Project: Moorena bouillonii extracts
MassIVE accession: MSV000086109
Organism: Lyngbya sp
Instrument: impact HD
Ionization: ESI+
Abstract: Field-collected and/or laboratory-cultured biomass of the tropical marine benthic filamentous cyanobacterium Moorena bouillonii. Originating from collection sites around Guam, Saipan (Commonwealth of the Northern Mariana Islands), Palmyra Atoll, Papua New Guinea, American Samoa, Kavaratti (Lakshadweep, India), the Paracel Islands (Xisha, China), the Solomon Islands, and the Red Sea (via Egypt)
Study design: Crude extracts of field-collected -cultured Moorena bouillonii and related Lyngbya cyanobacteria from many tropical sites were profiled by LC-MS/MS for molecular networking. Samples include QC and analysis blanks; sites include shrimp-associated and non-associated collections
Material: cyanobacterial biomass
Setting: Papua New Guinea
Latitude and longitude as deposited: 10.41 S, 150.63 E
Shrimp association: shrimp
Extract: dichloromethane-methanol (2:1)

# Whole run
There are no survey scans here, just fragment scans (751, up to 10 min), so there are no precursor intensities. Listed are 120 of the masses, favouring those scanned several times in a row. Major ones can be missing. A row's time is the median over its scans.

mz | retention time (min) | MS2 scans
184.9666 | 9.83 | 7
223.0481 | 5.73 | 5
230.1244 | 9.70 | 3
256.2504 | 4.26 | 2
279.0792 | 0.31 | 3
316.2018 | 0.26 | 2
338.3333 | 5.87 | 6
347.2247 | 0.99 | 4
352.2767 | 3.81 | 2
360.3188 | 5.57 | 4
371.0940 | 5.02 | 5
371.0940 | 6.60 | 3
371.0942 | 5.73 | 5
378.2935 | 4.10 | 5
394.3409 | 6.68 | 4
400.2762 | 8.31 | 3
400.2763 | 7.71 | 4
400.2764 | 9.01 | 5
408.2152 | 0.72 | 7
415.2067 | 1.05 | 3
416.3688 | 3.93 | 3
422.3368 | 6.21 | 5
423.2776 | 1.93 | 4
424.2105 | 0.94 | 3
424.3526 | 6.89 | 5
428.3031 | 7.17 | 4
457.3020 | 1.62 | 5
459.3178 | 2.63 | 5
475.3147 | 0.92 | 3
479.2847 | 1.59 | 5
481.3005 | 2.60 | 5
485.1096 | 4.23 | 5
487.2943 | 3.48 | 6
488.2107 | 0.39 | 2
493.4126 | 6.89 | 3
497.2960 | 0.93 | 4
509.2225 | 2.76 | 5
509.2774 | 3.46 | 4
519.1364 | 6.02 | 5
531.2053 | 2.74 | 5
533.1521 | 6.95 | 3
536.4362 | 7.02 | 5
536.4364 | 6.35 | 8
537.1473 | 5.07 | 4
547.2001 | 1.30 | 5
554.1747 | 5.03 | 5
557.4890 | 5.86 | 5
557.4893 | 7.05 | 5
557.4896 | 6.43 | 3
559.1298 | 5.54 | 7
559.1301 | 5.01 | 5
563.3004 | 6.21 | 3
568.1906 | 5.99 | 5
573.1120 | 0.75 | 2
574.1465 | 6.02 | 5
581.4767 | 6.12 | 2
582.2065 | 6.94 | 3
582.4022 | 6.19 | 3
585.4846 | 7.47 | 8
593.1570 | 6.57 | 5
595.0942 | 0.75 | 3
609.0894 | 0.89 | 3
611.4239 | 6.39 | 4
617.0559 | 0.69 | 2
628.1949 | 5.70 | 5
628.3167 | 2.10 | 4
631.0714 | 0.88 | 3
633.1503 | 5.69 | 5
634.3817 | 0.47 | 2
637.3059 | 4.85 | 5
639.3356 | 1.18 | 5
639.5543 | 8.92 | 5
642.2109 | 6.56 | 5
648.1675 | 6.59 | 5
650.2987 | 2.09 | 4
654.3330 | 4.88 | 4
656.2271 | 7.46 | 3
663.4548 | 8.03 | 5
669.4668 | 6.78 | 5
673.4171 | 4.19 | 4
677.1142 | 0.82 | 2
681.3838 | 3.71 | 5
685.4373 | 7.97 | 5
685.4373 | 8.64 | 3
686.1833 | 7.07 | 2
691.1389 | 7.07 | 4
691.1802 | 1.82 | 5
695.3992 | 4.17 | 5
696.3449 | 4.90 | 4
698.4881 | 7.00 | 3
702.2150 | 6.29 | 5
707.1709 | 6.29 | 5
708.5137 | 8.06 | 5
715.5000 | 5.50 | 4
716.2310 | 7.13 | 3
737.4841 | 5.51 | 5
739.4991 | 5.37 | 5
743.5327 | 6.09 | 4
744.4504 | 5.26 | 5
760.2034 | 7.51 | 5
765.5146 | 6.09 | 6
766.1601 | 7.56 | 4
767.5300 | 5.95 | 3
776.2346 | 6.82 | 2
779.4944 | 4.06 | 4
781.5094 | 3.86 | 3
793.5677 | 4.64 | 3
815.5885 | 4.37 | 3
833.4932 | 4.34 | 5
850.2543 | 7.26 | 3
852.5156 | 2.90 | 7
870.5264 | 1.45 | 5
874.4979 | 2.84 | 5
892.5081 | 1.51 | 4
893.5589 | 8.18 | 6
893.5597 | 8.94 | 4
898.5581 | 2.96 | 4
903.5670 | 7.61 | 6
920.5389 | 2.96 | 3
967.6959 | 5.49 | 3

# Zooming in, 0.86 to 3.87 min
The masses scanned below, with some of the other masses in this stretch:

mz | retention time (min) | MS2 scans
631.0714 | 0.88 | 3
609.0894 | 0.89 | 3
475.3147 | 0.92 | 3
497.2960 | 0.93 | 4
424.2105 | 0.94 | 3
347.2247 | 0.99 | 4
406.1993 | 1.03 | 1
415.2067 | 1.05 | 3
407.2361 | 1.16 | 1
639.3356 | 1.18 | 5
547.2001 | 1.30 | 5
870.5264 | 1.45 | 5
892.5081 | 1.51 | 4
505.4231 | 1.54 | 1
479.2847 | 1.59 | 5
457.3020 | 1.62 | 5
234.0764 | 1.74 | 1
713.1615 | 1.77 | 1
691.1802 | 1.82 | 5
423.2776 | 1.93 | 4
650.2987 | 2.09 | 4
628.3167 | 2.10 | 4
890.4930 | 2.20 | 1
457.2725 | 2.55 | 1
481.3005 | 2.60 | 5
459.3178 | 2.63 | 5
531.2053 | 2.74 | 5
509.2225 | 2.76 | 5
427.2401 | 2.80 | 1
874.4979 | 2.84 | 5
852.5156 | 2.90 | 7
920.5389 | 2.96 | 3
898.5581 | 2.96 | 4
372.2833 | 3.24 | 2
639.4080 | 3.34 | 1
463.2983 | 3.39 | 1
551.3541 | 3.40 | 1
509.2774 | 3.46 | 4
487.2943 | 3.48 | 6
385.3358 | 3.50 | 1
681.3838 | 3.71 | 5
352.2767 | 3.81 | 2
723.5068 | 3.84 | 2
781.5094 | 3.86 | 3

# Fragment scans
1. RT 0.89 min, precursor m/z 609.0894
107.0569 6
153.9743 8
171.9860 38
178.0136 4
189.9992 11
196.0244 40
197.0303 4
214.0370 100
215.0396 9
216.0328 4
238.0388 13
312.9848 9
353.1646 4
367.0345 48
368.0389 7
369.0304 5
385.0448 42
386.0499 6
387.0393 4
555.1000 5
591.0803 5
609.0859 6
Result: Assigned ions: 591.0803 C22H17ClFN8O9+, 555.1000 C22H16FN8O9+, 238.0388 C7H10ClFN3O3+. Ion C22H19ClFN8O10+; neutral C22H18ClFN8O10, RDBE 17; structure open.

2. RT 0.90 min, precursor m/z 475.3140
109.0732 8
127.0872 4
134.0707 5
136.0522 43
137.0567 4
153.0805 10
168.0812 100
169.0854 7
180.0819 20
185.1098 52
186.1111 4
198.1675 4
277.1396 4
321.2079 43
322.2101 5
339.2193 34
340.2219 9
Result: Low-mass fragments fit 168.0812 C12H10N+, 134.0707 C7H8N3+.

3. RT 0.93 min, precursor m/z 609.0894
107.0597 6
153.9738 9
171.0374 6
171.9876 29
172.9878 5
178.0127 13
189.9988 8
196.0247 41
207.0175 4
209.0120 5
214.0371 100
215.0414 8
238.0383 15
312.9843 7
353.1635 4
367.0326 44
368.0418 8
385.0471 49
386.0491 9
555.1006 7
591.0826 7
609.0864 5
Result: Assigned product ions: 555.1006 C19H20ClN8O10+, 107.0597 C6H7N2+. C19H20ClF2N8O11+ fits the precursor's mass; [M+H]+ of C19H19ClF2N8O11. Structure not assigned.

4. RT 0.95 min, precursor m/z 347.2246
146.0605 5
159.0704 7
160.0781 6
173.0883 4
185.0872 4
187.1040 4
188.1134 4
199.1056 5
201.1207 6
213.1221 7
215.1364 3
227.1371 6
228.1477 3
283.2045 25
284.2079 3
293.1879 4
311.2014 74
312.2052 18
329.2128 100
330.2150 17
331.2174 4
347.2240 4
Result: Losses from the precursor: H2O to 329.2128. Best ion formula, uncertain: C21H31O4+.

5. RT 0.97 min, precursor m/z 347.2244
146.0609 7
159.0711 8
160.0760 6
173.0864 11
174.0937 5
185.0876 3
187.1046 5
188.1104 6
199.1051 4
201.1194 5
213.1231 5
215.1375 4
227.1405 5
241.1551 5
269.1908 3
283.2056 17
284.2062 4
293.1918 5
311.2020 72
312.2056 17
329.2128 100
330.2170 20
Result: Losses from the precursor: H2O to 329.2128, 2 H2O to 311.2020. Best ion formula, uncertain: C21H31O4+.

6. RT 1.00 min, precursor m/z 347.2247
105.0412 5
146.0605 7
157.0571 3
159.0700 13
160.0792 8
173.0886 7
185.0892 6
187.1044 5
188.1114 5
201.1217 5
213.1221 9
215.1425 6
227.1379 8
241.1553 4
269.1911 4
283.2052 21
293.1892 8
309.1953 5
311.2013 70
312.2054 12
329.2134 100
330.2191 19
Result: Losses from the precursor: H2O to 329.2134. Fragments: 311.2013 C21H27O2+, 293.1892 C21H25O+, 283.2052 C20H27O+, 215.1425 C15H19O+. Best ion formula, uncertain: C21H31O4+.

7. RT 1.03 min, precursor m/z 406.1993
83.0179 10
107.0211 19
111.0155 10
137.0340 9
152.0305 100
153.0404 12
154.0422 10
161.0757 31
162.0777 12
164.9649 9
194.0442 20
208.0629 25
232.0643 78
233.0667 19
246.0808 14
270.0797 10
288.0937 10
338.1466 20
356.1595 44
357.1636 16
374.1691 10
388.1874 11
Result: Losses from the precursor: H2O to 388.1874. Low-mass fragments fit 137.0340 C6H5N2O2+.

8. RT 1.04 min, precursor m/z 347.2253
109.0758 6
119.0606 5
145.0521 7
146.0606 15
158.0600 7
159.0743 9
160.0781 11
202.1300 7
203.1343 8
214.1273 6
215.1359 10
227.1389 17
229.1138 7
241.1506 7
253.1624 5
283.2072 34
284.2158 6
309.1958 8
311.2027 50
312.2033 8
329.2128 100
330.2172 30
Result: Losses from the precursor: 2 H2O to 311.2027. Low-mass fragments fit 119.0606 C7H7N2+, 109.0758 C6H9N2+.

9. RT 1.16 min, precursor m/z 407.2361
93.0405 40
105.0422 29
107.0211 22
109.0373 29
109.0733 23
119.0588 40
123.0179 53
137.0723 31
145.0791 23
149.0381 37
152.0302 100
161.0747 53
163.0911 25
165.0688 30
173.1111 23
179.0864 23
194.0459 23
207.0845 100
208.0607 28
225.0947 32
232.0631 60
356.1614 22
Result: Unassigned.

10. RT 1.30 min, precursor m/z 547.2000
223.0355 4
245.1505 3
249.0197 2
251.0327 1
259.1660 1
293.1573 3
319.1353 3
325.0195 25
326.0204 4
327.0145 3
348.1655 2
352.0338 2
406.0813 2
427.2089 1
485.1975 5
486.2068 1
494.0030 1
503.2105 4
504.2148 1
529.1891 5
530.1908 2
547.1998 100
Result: Losses from the precursor: H2O to 529.1891, CO2 to 503.2105.

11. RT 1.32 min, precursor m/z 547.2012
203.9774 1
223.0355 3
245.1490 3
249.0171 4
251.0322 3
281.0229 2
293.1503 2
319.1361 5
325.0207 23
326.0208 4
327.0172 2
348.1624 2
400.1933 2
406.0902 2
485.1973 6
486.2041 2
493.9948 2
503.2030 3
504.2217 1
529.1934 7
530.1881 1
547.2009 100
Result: Fragment formulas: 529.1934 C24H24F3N8O3+, 486.2041 C23H26F2N7O3+. Best formula C24H25F3N8O4 as [M+H]+; not identified further.

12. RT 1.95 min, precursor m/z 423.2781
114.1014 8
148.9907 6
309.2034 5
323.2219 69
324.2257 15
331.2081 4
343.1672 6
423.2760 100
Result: Candidate ion formulas, none certain: C21H43O6S+ 0.09.

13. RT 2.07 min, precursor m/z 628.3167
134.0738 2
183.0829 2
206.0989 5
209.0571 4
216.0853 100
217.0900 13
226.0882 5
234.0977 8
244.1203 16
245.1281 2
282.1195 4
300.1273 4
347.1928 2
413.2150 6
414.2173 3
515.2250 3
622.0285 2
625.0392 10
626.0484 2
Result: Best ion formula, uncertain: C32H46N5O6S+. Another ion of the same compound would help confirm this. Estimated probability 0.59.

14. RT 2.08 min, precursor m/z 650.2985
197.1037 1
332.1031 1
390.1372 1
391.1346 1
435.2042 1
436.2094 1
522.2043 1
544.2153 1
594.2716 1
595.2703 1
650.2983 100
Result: Best ion formula, uncertain: C32H45N5NaO6S+. A better scan would help confirm this. Estimated probability 0.72.
Candidates for C32H45N5O6S [M+Na]+, with the chance of each: Ulongamide A, CCCC1NC(=O)c2csc(n2)C(C)NC(=O)C(C(C)C)N(C)C(=O)C(Cc2ccccc2)N(C)C(=O)C(C)OC(=O)C1C (0.25) | guineamide B, CC1NC(=O)C(Cc2ccccc2)N(C)C(=O)C(C(C)C)N(C)C(=O)C(C(C)C)OC(=O)C(C)C(C)NC(=O)c2csc1n2 (0.05) | something else (0.70)

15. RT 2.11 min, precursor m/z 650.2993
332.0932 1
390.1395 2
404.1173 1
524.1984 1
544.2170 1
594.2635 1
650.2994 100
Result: Best ion formula, uncertain: C32H45N5NaO6S+. A better scan would help confirm this. Estimated probability 0.74.
Candidates for C32H45N5O6S [M+Na]+, with the chance of each: Ulongamide A, CCCC1NC(=O)c2csc(n2)C(C)NC(=O)C(C(C)C)N(C)C(=O)C(Cc2ccccc2)N(C)C(=O)C(C)OC(=O)C1C (0.25) | guineamide B, CC1NC(=O)C(Cc2ccccc2)N(C)C(=O)C(C(C)C)N(C)C(=O)C(C(C)C)OC(=O)C(C)C(C)NC(=O)c2csc1n2 (0.05) | something else (0.70)

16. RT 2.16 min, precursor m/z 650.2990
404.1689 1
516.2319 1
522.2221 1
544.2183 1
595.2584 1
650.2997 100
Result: Best ion formula, uncertain: C32H45N5NaO6S+. A better scan would help confirm this. Estimated probability 0.74.
Candidates for C32H45N5O6S [M+Na]+, with the chance of each: Ulongamide A, CCCC1NC(=O)c2csc(n2)C(C)NC(=O)C(C(C)C)N(C)C(=O)C(Cc2ccccc2)N(C)C(=O)C(C)OC(=O)C1C (0.25) | guineamide B, CC1NC(=O)C(Cc2ccccc2)N(C)C(=O)C(C(C)C)N(C)C(=O)C(C(C)C)OC(=O)C(C)C(C)NC(=O)c2csc1n2 (0.05) | something else (0.70)

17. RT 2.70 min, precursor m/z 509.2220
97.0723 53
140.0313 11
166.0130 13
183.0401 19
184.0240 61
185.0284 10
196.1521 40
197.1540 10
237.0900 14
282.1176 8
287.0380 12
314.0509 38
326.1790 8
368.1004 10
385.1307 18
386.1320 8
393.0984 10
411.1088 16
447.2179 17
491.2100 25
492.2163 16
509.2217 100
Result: Losses from the precursor: H2O to 491.2100. Low-mass fragments fit 166.0130 C7H4NO4+.

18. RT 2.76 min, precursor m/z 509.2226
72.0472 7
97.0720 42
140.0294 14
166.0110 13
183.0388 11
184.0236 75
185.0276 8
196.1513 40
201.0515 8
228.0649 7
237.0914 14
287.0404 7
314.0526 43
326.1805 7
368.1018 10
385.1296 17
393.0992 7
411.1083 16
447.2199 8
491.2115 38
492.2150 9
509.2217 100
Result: Losses from the precursor: H2O to 491.2115.

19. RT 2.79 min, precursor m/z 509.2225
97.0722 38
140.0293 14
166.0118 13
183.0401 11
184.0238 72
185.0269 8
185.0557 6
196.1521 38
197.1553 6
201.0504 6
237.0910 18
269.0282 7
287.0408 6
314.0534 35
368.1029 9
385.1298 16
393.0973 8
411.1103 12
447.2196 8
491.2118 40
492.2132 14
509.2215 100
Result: Losses from the precursor: H2O to 491.2118.

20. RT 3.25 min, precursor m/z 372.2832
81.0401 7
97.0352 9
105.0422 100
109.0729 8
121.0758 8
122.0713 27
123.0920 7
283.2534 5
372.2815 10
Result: Low-mass fragments fit 123.0920 C7H11N2+, 122.0713 C6H8N3+, 121.0758 C7H9N2+.

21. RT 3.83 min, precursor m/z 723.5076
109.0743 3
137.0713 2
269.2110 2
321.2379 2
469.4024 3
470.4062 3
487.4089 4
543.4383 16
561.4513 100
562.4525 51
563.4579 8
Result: Candidate ion formulas, none certain: C40H72N2O7P+ 0.26.

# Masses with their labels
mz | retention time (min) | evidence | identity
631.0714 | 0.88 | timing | probably [M+Na]+ of the molecule that gives 609.0894 (C19H19ClF2N8O11)
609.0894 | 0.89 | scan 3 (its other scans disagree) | probably C19H19ClF2N8O11 [M+H]+
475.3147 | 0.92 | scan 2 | unlabelled
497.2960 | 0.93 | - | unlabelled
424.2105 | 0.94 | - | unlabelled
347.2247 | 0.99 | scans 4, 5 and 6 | tentatively C21H31O4+
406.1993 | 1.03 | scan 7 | unlabelled
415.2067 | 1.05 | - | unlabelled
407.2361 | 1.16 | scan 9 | unlabelled
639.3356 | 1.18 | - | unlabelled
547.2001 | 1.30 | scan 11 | probably C24H25F3N8O4 [M+H]+
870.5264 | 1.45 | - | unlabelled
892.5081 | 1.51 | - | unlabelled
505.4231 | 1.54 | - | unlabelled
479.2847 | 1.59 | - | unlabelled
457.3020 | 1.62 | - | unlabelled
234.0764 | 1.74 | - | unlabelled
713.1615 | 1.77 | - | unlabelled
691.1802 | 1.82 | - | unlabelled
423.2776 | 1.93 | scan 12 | unlabelled
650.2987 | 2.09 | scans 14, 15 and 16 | tentatively C32H45N5NaO6S+
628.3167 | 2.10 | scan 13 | tentatively C32H46N5O6S+
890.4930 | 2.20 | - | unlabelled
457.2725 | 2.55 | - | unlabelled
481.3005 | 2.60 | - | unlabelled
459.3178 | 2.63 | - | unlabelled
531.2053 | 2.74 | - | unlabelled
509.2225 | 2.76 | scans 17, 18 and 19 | unlabelled
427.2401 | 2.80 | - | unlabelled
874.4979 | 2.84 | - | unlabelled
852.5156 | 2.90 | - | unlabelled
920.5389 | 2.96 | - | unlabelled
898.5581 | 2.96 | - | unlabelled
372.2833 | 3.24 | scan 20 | unlabelled
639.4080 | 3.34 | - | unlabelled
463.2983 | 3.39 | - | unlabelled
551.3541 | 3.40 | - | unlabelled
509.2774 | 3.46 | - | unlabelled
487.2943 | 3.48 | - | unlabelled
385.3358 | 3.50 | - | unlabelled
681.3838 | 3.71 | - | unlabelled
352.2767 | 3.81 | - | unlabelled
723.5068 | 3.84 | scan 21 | unlabelled
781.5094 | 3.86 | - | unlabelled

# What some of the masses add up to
- At 0.89 min, 2 masses probably come from one molecule, C19H19ClF2N8O11: 609.0894 [M+H]+ and 631.0714 [M+Na]+.